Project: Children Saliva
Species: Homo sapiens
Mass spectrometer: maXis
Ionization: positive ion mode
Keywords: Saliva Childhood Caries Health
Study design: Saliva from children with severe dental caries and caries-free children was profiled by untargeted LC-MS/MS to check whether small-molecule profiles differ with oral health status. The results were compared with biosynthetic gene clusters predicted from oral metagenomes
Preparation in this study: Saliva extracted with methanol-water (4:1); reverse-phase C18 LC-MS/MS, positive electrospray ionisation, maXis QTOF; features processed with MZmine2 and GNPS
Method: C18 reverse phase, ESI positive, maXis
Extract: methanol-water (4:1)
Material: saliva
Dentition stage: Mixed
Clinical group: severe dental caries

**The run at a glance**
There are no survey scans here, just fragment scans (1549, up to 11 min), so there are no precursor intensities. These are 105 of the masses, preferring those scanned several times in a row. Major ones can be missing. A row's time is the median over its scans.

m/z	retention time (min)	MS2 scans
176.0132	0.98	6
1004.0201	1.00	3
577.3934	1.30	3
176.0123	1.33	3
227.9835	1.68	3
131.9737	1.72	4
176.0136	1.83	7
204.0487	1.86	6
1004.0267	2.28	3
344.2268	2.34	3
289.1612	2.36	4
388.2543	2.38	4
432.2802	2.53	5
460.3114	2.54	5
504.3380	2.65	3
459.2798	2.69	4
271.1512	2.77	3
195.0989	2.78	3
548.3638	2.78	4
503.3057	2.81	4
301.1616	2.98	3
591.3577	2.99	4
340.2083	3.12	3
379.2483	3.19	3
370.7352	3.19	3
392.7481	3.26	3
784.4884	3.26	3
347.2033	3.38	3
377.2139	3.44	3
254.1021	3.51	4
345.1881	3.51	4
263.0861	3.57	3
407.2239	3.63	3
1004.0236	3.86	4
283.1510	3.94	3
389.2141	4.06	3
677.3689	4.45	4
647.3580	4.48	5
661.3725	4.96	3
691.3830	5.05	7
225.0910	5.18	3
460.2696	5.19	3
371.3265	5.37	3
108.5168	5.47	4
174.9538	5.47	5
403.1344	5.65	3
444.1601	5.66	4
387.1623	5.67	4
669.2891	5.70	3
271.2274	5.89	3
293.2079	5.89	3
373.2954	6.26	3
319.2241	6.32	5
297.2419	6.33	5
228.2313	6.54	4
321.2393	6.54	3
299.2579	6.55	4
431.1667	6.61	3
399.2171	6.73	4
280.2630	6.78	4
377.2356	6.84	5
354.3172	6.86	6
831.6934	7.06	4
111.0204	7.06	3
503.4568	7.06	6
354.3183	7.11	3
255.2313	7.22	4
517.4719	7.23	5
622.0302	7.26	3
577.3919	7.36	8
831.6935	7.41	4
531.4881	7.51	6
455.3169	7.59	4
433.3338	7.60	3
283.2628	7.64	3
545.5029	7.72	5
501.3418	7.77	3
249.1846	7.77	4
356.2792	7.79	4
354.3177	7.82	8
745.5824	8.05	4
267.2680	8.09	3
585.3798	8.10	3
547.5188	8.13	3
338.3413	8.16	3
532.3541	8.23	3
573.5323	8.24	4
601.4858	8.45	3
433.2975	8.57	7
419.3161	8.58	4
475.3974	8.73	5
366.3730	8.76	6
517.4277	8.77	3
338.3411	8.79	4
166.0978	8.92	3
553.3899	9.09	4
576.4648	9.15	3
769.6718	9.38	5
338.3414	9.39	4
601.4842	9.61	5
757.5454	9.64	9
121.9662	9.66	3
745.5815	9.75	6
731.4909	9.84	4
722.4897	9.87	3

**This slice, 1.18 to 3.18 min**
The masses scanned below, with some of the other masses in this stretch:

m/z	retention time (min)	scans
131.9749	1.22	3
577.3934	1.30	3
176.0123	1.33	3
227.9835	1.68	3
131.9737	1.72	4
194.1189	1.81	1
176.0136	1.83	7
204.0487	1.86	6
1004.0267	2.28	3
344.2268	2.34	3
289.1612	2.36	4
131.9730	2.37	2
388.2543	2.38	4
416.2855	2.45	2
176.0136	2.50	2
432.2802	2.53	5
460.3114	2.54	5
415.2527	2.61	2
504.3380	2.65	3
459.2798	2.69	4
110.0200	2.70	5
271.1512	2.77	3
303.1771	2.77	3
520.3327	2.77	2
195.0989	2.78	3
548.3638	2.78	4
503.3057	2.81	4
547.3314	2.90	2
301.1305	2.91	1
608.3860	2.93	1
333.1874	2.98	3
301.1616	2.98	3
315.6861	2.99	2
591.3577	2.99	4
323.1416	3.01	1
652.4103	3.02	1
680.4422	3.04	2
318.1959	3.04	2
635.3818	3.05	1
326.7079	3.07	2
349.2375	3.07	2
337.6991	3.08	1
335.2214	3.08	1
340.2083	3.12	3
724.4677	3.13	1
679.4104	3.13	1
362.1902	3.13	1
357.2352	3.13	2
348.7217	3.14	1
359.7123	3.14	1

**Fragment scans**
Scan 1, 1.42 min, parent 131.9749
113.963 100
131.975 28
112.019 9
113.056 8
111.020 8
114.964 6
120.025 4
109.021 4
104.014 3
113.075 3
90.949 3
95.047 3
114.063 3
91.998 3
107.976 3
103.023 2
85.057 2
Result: Likely inorganic or metal-containing ion.

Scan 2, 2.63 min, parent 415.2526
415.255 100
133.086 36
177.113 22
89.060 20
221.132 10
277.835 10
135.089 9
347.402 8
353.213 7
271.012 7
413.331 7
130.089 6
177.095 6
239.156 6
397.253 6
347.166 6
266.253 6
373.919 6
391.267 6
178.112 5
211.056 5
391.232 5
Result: [M+H]+ of C18H38O10, probably Nonaethylene glycol, OCCOCCOCCOCCOCCOCCOCCOCCOCCO.

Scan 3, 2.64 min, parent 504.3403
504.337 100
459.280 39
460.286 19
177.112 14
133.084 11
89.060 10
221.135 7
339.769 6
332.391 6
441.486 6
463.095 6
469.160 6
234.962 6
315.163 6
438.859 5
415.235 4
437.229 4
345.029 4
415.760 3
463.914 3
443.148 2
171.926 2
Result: Neutral losses: C2H7N to 459.280. Low-mass fragments fit 89.060 C4H9O2+. Often a marker: 89.060 (polyethylene glycol unit); isomers are possible.

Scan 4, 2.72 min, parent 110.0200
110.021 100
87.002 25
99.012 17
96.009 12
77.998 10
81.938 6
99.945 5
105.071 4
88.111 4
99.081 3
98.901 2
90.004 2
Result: Unassigned.

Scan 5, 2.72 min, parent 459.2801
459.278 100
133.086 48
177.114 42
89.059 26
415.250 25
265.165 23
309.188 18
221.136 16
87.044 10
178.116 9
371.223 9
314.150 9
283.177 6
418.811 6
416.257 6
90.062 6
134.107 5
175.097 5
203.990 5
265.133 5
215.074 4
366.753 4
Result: Best ion formula, uncertain: C20H43O11+. A better scan would help confirm this.

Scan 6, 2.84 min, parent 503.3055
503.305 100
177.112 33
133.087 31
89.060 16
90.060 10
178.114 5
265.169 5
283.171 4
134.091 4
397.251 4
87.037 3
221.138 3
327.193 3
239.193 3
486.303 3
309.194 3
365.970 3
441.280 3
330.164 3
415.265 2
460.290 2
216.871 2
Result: [M+H]+ of C22H46O12, probably undecaethylene glycol, OCCOCCOCCOCCOCCOCCOCCOCCOCCOCCOCCO. Likely class: Organooxygen compounds.
Ranked candidates for C22H46O12 [M+H]+: undecaethylene glycol, OCCOCCOCCOCCOCCOCCOCCOCCOCCOCCOCCO: 0.83; something else: 0.17
Peaks: m/z 503.305 C22H47O12+ (precursor); m/z 221.138 C10H21O5+; m/z 177.112 C8H17O4+; m/z 133.087 C6H13O3+; m/z 89.060 C4H9O2+

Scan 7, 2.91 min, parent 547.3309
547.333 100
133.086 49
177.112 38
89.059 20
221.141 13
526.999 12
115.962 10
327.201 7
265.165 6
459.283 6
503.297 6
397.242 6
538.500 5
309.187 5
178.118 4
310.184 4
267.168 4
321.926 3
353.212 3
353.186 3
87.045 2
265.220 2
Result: Likely dodecaethylene glycol, OCCOCCOCCOCCOCCOCCOCCOCCOCCOCCOCCOCCO or a close isomer (C24H50O13, [M+H]+). A better scan would help confirm this.
Ranked candidates for C24H50O13 [M+H]+: dodecaethylene glycol, OCCOCCOCCOCCOCCOCCOCCOCCOCCOCCOCCOCCO: 0.33; OCCOCCOCCOCCOCCOCCCCOCCOCCOCCOCCOCCOO: 0.09; something else: 0.58
Peaks: m/z 547.333 C24H51O13+ (precursor); m/z 397.242 C18H37O9+; m/z 327.201 C14H31O8+; m/z 265.165 C12H25O6+; m/z 177.112 C8H17O4+; m/z 133.086 C6H13O3+; m/z 89.059 C4H9O2+; m/z 87.045 C4H7O2+

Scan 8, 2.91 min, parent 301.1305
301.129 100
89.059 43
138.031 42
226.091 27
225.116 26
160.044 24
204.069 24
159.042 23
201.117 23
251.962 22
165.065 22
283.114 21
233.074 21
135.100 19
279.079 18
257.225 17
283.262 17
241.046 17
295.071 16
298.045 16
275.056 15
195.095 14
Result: Low-mass fragments fit 135.100 C6H15O3+, 89.059 C4H9O2+. Often a marker: 89.059 (polyethylene glycol unit); isomers are possible.

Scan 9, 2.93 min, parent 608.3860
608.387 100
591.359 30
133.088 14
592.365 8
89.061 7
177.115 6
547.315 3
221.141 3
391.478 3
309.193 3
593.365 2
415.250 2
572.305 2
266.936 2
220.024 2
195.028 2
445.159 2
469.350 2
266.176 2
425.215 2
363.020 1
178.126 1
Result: Best ion formula, uncertain: C26H58NO14+.
Peaks: m/z 608.387 C26H58NO14+ (precursor); m/z 591.359 C26H55O14+ loss of NH3; m/z 266.176 C15H24NO3+; m/z 221.141 C13H19NO2+•; m/z 220.024 C10H6NO5+; m/z 195.028 C9H7O5+; m/z 177.115 C11H15NO+•

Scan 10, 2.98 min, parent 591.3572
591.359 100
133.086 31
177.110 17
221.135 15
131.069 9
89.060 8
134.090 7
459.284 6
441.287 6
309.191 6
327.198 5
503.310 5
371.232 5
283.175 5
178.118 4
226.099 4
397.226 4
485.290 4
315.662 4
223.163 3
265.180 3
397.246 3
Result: Best ion formula, uncertain: C26H55O14+. A better scan would help confirm this.

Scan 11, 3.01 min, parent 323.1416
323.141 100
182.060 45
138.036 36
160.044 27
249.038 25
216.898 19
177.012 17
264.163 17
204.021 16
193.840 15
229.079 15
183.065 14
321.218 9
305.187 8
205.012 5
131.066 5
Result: Best ion formula, uncertain: C11H20N6NaO4+. Another ion of the same compound would help confirm this.

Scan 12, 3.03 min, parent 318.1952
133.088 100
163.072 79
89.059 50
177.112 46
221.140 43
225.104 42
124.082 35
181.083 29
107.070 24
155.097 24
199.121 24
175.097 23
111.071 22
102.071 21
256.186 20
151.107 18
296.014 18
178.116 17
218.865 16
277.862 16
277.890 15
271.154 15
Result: Low-mass fragments fit 107.070 C4H11O3+, 89.059 C4H9O2+. Often a marker: 89.059 (polyethylene glycol unit); isomers are possible.

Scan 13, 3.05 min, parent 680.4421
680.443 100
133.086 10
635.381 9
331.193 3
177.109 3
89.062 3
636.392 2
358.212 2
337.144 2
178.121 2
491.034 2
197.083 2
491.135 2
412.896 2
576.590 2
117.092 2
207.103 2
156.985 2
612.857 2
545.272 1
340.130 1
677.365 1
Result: Neutral losses: C2H7N to 635.381. Low-mass fragments fit 117.092 C6H13O2+.

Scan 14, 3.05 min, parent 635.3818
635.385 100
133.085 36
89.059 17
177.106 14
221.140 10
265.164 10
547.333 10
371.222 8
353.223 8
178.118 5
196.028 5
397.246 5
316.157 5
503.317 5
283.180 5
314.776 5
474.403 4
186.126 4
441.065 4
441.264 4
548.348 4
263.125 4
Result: Best ion formula, uncertain: C28H59O15+. A better scan would help confirm this.

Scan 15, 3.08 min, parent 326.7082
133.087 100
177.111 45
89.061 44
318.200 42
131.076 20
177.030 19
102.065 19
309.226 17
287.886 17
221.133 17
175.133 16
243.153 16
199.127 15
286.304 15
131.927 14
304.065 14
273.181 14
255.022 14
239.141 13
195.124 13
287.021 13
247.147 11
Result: Low-mass fragments fit 102.065 C3H8N3O+, 89.061 C4H9O2+. Often a marker: 89.061 (polyethylene glycol unit); isomers are possible.

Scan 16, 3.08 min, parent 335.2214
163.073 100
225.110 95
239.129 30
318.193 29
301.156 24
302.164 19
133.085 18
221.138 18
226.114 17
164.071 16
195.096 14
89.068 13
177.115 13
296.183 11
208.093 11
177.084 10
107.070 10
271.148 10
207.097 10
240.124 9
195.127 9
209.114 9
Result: Neutral losses: NH3 to 318.193. Low-mass fragments fit 107.070 C4H11O3+.

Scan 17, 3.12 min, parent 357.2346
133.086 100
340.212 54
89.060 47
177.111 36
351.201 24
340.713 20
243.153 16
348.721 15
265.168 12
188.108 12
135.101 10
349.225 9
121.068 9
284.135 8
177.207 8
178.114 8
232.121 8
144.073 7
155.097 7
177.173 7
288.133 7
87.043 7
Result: Low-mass fragments fit 135.101 C6H15O3+, 133.086 C6H13O3+, 89.060 C4H9O2+, 87.043 C4H7O2+. Often a marker: 133.086 (polyethylene glycol unit), 89.060 (polyethylene glycol unit); isomers are possible.

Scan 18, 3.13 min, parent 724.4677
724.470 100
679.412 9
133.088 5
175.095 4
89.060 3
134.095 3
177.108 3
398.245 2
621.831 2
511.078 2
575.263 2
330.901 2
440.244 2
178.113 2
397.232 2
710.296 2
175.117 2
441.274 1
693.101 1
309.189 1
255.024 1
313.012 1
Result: Neutral losses: C2H7N to 679.412. Low-mass fragments fit 89.060 C4H9O2+. Often a marker: 89.060 (polyethylene glycol unit); isomers are possible.

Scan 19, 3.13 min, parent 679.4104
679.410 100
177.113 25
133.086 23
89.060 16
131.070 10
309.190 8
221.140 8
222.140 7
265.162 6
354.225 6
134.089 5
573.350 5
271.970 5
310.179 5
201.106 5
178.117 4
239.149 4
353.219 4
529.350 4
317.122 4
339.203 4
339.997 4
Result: [M+H]+ of C30H62O16, probably HO-PEG15-OH, OCCOCCOCCOCCOCCOCCOCCOCCOCCOCCOCCOCCOCCOCCOCCO. Likely class: Organooxygen compounds.
Ranked candidates for C30H62O16 [M+H]+: HO-PEG15-OH, OCCOCCOCCOCCOCCOCCOCCOCCOCCOCCOCCOCCOCCOCCOCCO: 0.83; something else: 0.17
Peaks: m/z 679.410 C30H63O16+ (precursor); m/z 573.350 C26H53O13+; m/z 353.219 C16H33O8+; m/z 339.203 C15H31O8+; m/z 317.122 C14H21O8+; m/z 310.179 C17H26O5+•; m/z 309.190 C14H29O7+; m/z 239.149 C10H23O6+; m/z 222.140 C17H18+•; m/z 221.140 C10H21O5+; m/z 177.113 C8H17O4+; m/z 133.086 C6H13O3+; m/z 131.070 C6H11O3+; m/z 89.060 C4H9O2+

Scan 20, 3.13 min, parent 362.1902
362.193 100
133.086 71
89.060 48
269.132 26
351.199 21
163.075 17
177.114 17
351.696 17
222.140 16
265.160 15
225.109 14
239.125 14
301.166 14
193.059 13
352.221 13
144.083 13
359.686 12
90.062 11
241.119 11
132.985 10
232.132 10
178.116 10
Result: Low-mass fragments fit 133.086 C6H13O3+, 89.060 C4H9O2+. Often a marker: 133.086 (polyethylene glycol unit), 89.060 (polyethylene glycol unit); isomers are possible.

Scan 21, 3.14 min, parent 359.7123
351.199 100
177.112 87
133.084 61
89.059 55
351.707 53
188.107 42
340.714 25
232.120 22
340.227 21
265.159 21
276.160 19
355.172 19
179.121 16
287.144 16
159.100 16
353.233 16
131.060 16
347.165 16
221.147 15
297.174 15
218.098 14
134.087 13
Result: Low-mass fragments fit 131.060 C8H7N2+, 89.059 C4H9O2+. Often a marker: 89.059 (polyethylene glycol unit); isomers are possible.

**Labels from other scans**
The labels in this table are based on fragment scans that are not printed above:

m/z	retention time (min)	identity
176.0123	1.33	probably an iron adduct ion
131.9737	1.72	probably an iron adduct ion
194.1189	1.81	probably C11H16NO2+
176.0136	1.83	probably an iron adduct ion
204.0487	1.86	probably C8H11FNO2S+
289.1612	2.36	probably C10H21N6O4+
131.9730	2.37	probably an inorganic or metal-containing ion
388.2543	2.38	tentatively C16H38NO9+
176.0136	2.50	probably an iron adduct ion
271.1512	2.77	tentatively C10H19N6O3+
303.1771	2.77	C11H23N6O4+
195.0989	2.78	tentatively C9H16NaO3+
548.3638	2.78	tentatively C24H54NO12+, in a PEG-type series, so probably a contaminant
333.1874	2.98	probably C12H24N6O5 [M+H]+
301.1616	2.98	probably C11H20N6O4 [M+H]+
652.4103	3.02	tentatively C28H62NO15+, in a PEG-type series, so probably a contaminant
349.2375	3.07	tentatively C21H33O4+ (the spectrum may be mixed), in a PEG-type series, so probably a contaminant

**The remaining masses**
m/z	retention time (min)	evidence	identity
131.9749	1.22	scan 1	probably an inorganic or metal-containing ion
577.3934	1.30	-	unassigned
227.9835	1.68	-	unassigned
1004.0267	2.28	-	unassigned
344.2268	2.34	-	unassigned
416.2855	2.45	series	likely an ethoxylated polymer, in a series 44.026 Da apart in neutral mass
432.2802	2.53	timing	probably [M+NH4]+ of the molecule that gives 415.2527 (likely Nonaethylene glycol), usually a lab contaminant
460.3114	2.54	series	likely an ethoxylated polymer, in a series 44.026 Da apart in neutral mass
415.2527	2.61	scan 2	likely Nonaethylene glycol, C18H38O10 [M+H]+, usually a lab contaminant
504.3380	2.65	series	likely an ethoxylated polymer, in a series 44.026 Da apart in neutral mass
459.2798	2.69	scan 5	tentatively C20H43O11+, in a PEG-type series, so probably a contaminant
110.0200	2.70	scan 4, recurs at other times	unassigned (perhaps background, or a peak's tail)
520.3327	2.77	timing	probably [M+NH4]+ of the molecule that gives 503.3057 (likely undecaethylene glycol), usually a lab contaminant
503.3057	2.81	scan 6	likely undecaethylene glycol, C22H46O12 [M+H]+, usually a lab contaminant
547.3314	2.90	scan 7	likely dodecaethylene glycol or an isomer, C24H50O13 [M+H]+, usually a lab contaminant
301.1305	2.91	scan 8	unassigned
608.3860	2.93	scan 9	tentatively C26H58NO14+, in a PEG-type series, so probably a contaminant
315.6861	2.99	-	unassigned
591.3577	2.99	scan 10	tentatively C26H55O14+, in a PEG-type series, so probably a contaminant
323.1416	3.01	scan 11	tentatively C11H20N6NaO4+
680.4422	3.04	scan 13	unassigned
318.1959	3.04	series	likely an ethoxylated polymer, in a series 44.026 Da apart in neutral mass
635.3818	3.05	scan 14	tentatively C28H59O15+, in a PEG-type series, so probably a contaminant
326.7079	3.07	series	likely an ethoxylated polymer, in a series 44.026 Da apart in neutral mass
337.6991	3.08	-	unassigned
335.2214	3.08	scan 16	unassigned
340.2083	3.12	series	likely an ethoxylated polymer, in a series 44.026 Da apart in neutral mass
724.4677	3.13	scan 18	unassigned
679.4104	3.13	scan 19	likely HO-PEG15-OH, C30H62O16 [M+H]+, usually a lab contaminant
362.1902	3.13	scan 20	unassigned
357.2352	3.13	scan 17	unassigned
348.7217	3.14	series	likely an ethoxylated polymer, in a series 44.026 Da apart in neutral mass
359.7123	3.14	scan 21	unassigned

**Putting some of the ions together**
- At 2.61 min, 2 masses probably come from one molecule, likely Nonaethylene glycol (C18H38O10), usually a lab contaminant: 415.2527 [M+H]+ and 432.2802 [M+NH4]+.
- At 2.81 min, 2 masses probably come from one molecule, likely undecaethylene glycol (C22H46O12), usually a lab contaminant: 503.3057 [M+H]+ and 520.3327 [M+NH4]+.